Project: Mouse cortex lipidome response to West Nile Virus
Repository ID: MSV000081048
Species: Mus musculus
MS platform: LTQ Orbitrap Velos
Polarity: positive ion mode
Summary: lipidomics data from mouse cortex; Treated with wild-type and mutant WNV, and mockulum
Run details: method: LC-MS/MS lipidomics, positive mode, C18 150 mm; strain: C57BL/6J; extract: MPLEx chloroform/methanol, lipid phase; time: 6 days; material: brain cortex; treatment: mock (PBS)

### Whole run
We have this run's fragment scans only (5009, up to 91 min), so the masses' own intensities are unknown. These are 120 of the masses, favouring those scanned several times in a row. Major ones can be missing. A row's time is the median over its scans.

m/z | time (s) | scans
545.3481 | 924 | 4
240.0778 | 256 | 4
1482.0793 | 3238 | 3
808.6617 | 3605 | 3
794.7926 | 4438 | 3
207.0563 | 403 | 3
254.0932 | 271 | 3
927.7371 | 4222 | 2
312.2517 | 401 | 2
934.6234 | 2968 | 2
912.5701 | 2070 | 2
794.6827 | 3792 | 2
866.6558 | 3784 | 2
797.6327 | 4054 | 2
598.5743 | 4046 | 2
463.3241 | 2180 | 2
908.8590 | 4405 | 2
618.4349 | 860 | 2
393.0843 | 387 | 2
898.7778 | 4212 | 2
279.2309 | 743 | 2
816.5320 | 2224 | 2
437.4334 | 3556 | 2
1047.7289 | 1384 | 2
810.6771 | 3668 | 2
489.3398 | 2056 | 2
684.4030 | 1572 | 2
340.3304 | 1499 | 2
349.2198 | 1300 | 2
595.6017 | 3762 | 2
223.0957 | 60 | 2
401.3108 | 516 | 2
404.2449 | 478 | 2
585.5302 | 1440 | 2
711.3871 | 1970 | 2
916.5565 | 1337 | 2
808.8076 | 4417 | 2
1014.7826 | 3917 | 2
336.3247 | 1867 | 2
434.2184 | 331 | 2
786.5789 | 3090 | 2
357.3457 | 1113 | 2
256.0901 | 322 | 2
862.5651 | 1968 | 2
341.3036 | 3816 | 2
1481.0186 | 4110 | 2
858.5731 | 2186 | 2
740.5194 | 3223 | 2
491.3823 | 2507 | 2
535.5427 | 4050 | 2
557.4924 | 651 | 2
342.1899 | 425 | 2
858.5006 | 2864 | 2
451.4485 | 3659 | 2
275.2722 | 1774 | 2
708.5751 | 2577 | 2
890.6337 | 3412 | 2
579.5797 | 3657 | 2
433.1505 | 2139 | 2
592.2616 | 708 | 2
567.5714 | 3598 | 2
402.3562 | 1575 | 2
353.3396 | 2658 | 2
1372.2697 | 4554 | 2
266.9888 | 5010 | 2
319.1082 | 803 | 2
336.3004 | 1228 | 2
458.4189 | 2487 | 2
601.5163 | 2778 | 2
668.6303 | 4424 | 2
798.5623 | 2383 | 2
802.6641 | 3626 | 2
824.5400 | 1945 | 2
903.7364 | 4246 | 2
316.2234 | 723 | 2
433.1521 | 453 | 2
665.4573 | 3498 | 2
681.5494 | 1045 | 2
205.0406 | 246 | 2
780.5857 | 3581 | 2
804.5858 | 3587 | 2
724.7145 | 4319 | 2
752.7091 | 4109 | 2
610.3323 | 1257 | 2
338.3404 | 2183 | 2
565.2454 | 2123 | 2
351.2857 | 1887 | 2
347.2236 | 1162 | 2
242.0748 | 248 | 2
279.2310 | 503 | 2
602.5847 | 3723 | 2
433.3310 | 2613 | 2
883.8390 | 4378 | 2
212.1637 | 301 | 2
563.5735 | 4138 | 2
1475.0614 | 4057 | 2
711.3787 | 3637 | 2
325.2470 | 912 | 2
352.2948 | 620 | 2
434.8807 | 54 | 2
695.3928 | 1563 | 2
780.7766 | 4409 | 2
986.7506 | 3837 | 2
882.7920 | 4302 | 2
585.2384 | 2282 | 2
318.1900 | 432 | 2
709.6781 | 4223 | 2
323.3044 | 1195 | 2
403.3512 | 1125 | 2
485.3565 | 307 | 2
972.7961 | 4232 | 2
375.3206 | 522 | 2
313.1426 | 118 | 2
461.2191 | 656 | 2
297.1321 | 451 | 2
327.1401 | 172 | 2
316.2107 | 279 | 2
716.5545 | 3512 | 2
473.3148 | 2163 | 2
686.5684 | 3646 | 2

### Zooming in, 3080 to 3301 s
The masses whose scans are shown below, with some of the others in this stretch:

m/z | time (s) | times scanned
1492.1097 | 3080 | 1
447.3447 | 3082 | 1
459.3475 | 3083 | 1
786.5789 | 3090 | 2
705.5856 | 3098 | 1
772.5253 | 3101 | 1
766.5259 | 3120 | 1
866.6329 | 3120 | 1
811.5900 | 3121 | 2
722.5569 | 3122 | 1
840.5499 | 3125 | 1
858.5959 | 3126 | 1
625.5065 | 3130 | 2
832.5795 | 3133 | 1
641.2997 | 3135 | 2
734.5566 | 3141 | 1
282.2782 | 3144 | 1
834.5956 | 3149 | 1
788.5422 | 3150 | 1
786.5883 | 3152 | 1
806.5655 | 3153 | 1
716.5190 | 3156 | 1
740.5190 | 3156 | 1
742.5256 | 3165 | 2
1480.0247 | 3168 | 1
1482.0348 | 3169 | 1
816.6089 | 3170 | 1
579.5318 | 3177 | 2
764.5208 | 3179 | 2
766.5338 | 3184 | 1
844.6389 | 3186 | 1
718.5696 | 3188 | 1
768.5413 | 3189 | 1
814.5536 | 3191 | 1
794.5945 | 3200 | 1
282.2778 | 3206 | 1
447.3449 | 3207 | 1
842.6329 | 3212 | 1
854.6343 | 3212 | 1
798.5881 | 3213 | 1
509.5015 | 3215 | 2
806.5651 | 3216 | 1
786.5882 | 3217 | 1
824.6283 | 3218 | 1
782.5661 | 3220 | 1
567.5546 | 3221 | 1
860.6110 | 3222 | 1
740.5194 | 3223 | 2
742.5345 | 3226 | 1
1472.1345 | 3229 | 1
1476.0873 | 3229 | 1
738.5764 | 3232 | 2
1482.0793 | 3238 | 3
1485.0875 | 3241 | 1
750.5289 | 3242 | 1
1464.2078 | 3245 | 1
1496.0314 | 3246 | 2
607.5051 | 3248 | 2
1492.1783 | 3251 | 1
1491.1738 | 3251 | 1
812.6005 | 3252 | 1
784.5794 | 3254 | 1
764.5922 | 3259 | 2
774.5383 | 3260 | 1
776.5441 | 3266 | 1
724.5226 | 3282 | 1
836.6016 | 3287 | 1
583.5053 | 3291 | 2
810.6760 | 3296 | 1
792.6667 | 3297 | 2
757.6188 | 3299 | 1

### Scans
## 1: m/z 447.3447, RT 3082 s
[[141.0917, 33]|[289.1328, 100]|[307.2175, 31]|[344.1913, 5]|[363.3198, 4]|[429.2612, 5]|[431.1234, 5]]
Best ion formula, uncertain: C28H47O4+. Much of the strong signal is not assigned to this ion.

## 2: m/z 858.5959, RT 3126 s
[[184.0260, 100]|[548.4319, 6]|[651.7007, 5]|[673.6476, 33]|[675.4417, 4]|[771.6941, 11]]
Best ion formula, uncertain: C50H85NO8P+. A better scan would help confirm this. Much of the strong signal is not assigned to this ion.

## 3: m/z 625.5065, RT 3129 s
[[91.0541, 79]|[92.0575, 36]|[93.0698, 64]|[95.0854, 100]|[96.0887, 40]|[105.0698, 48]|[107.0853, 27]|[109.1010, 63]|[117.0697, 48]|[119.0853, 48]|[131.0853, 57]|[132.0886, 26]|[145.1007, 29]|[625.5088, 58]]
Fragments with one fitting formula: 131.0853 C10H11+, 109.1010 C8H13+, 95.0854 C7H11+, 93.0698 C7H9+, 91.0541 C7H7+.

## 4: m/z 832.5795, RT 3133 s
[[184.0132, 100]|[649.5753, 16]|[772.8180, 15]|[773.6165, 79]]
Best ion formula, uncertain: C46H84NNaO8P+. A better scan would help confirm this. (p = 0.70)

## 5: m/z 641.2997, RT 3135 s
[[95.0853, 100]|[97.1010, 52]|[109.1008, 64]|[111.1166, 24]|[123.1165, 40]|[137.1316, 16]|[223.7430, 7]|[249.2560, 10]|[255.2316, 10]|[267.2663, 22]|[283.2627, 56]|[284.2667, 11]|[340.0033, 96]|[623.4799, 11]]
Fragments with one fitting formula: 123.1165 C9H15+, 111.1166 C8H15+, 109.1008 C8H13+, 97.1010 C7H13+, 95.0853 C7H11+.

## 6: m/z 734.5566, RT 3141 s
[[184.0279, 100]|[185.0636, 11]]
Candidate ion formulas, none certain: C40H82NO6P2+, score 0.26.

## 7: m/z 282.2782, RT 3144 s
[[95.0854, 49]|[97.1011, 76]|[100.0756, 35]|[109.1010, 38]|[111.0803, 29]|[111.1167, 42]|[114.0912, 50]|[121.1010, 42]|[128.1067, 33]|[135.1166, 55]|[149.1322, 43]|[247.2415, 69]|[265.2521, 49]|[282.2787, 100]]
Losses from the precursor: NH3 to 265.2521, H2O + NH3 to 247.2415. Tentatively the lipid FA 18:1 amide (C18H35NO, [M+H]+). (p = 0.53)

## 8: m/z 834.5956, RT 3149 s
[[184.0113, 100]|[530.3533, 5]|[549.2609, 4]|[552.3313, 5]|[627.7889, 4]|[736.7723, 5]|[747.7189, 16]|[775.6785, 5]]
Best ion formula, uncertain: C48H85NO8P+. A better scan would help confirm this. Much of the strong signal is not assigned to this ion.

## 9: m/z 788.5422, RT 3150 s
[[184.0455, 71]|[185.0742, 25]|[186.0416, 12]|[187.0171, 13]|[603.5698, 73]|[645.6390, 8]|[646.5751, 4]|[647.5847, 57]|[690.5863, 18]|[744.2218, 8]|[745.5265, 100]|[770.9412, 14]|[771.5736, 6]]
Tentatively the lipid PS 36:2 (C42H78NO10P, [M+H]+). A better scan would help confirm this. (p = 0.68)

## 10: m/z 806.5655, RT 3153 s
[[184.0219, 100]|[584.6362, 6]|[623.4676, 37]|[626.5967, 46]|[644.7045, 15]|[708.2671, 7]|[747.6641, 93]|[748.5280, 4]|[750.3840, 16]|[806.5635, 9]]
Best ion formula, uncertain: C46H81NO8P+.

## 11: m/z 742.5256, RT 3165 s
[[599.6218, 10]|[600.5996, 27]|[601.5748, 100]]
Best ion formula, uncertain: C41H75NO8P+. What was isolated is the M+2 isotope of that ion.

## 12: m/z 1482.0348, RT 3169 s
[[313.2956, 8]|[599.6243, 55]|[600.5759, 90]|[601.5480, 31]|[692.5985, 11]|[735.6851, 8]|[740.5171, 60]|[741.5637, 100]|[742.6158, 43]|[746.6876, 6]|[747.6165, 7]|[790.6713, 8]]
Best ion formula, uncertain: C83H151O17P2+. A better scan would help confirm this. Much of the strong signal is not assigned to this ion.

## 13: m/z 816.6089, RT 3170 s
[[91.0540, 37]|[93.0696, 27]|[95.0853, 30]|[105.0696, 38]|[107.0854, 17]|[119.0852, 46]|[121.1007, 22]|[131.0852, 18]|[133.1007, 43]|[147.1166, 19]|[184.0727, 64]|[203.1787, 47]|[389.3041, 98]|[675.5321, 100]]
Fragments with one fitting formula: 133.1007 C10H13+, 119.0852 C9H11+, 105.0696 C8H9+, 95.0853 C7H11+, 91.0540 C7H7+.

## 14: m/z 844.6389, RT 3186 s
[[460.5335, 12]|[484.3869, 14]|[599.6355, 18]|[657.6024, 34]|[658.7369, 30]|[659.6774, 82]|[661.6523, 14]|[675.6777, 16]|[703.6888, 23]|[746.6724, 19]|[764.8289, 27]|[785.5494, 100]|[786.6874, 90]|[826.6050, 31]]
Best ion formula, uncertain: C47H91NO9P+. A better scan would help confirm this.

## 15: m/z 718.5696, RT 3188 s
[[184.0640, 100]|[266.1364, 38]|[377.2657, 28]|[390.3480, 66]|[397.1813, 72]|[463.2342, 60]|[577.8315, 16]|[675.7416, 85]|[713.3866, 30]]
Best ion formula, uncertain: C40H81NO7P+. A better scan would help confirm this.

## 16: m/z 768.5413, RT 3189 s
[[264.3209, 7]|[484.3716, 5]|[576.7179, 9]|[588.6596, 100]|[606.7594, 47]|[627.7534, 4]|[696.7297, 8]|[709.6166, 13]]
Best ion formula, uncertain: C43H77NO8P+. What was isolated is the M+2 isotope of that ion.

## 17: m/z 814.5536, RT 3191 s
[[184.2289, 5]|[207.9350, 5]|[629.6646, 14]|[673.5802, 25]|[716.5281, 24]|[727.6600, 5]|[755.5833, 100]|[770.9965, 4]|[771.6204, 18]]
Best ion formula, uncertain: C42H82NNaO10P+.

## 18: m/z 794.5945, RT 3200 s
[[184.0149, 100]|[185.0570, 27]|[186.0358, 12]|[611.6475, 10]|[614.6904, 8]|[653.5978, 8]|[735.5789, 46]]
Tentatively the lipid PC 38:4 (C46H84NO8P, [M+H-H2O]+). What was isolated is the M+2 isotope of that ion. (p = 0.50)

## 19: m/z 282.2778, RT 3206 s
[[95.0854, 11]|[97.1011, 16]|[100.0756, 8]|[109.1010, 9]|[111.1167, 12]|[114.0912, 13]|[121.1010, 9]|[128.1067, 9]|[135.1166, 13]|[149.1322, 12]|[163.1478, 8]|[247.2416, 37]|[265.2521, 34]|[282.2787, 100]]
Losses from the precursor: NH3 to 265.2521, H2O + NH3 to 247.2416. Tentatively the lipid FA 18:1 amide (C18H35NO, [M+H]+). (p = 0.53)

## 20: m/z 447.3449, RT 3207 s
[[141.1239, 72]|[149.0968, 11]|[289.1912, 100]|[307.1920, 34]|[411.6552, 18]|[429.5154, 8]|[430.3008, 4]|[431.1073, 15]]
Best ion formula, uncertain: C28H47O4+. A better scan would help confirm this. Much of the strong signal is not assigned to this ion.

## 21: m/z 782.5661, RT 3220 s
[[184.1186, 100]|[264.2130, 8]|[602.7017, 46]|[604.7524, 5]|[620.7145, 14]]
Best ion formula, uncertain: C44H81NO8P+. Much of the strong signal is not assigned to this ion.

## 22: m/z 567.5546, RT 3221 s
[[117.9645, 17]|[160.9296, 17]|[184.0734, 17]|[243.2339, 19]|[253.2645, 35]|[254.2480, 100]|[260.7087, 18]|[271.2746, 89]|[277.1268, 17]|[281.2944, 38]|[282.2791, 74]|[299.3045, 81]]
Candidate ion formulas, none certain: C34H71N4O2+, score 0.39.

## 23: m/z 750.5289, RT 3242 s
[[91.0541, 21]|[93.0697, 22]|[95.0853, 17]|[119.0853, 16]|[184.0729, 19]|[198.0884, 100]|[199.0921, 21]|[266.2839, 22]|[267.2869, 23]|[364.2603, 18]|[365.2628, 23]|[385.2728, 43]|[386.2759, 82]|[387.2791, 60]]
Fragments with one fitting formula: 119.0853 C9H11+, 95.0853 C7H11+, 93.0697 C7H9+, 91.0541 C7H7+.

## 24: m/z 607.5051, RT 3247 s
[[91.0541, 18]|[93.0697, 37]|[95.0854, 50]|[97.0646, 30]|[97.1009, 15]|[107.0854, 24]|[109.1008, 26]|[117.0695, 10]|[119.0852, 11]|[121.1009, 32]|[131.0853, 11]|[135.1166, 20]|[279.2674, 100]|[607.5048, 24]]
Best ion formula, uncertain: C41H67O3+.

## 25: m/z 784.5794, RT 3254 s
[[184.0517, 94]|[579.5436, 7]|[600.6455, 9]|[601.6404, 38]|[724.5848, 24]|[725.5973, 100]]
Best ion formula, uncertain: C44H83NO8P+. A better scan would help confirm this.

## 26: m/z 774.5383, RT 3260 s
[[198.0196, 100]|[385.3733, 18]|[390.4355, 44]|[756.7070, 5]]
Best ion formula, uncertain: C45H77NO7P+. A better scan would help confirm this.

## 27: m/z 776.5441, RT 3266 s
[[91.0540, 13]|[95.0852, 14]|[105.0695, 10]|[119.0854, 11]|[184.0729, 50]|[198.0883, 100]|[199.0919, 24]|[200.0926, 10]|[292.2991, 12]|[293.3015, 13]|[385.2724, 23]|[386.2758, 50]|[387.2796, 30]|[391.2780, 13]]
Best ion formula, uncertain: C45H77NO7P+. What was isolated is the M+2 isotope of that ion. (p = 0.55)

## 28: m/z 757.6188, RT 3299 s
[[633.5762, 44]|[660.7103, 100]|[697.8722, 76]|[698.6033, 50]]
Best ion formula, uncertain: C43H86N2O6P+.

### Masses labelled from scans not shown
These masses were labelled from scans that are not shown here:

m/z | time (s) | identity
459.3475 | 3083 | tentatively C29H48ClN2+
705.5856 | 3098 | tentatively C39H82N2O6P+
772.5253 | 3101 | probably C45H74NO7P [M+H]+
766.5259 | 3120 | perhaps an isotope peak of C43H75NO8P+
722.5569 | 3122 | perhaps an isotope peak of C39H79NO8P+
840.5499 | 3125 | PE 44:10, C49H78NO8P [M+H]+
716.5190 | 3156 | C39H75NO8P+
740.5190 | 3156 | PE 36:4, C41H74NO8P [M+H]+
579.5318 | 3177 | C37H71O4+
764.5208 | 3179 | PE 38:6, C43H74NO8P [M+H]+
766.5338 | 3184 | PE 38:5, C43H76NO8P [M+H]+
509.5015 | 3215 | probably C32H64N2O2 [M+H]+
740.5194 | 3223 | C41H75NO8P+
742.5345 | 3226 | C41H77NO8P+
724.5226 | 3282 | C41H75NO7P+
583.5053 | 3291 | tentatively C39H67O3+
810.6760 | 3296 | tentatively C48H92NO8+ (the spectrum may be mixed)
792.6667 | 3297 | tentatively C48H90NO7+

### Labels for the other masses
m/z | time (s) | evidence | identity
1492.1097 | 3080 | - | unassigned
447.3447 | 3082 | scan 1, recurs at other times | tentatively C28H47O4+ (the spectrum may be mixed) (perhaps background, or a peak's tail)
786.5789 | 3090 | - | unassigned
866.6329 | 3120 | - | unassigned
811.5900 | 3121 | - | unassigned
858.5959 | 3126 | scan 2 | tentatively C50H85NO8P+ (the spectrum may be mixed)
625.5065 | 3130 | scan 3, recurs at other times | unassigned (perhaps background, or a peak's tail)
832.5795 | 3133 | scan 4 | tentatively C46H84NNaO8P+
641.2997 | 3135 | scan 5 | unassigned
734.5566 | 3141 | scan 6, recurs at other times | unassigned (perhaps background, or a peak's tail)
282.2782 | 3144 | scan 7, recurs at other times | tentatively FA 18:1 amide, C18H35NO [M+H]+, usually a lab contaminant (perhaps background, or a peak's tail)
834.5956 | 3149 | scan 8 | tentatively C48H85NO8P+ (the spectrum may be mixed)
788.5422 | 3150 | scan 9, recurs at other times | tentatively PS 36:2, C42H78NO10P [M+H]+ (perhaps background, or a peak's tail)
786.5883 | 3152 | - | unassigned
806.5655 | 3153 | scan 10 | tentatively C46H81NO8P+
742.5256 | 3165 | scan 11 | perhaps an isotope peak of C41H75NO8P+
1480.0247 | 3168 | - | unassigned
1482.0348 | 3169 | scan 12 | tentatively C83H151O17P2+ (the spectrum may be mixed)
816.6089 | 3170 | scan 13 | unassigned
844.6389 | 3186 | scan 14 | tentatively C47H91NO9P+
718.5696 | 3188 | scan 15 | tentatively C40H81NO7P+
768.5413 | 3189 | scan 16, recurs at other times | perhaps an isotope peak of C43H77NO8P+ (perhaps background, or a peak's tail)
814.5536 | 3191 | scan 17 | tentatively C42H82NNaO10P+
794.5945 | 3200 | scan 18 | perhaps an isotope peak of C46H83NO7P+
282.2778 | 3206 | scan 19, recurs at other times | tentatively FA 18:1 amide, C18H35NO [M+H]+, usually a lab contaminant (perhaps background, or a peak's tail)
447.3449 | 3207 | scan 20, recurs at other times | tentatively C28H47O4+ (the spectrum may be mixed) (perhaps background, or a peak's tail)
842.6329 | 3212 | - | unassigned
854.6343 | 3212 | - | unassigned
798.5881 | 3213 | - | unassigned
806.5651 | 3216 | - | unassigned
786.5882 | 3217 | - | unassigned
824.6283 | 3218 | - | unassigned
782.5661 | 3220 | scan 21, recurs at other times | tentatively C44H81NO8P+ (the spectrum may be mixed) (perhaps background, or a peak's tail)
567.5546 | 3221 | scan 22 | unassigned
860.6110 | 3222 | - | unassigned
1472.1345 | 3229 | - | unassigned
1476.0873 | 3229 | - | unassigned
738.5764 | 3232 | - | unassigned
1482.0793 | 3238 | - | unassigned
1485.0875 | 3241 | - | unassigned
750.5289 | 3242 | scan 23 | unassigned
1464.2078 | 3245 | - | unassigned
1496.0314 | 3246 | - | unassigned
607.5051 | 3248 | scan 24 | tentatively C41H67O3+
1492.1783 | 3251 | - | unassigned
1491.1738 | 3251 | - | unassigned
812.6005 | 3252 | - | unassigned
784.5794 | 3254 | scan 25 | tentatively C44H83NO8P+
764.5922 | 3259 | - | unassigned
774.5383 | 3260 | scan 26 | tentatively C45H77NO7P+
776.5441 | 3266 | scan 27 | perhaps an isotope peak of C45H77NO7P+
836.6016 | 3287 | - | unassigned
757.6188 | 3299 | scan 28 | tentatively C43H86N2O6P+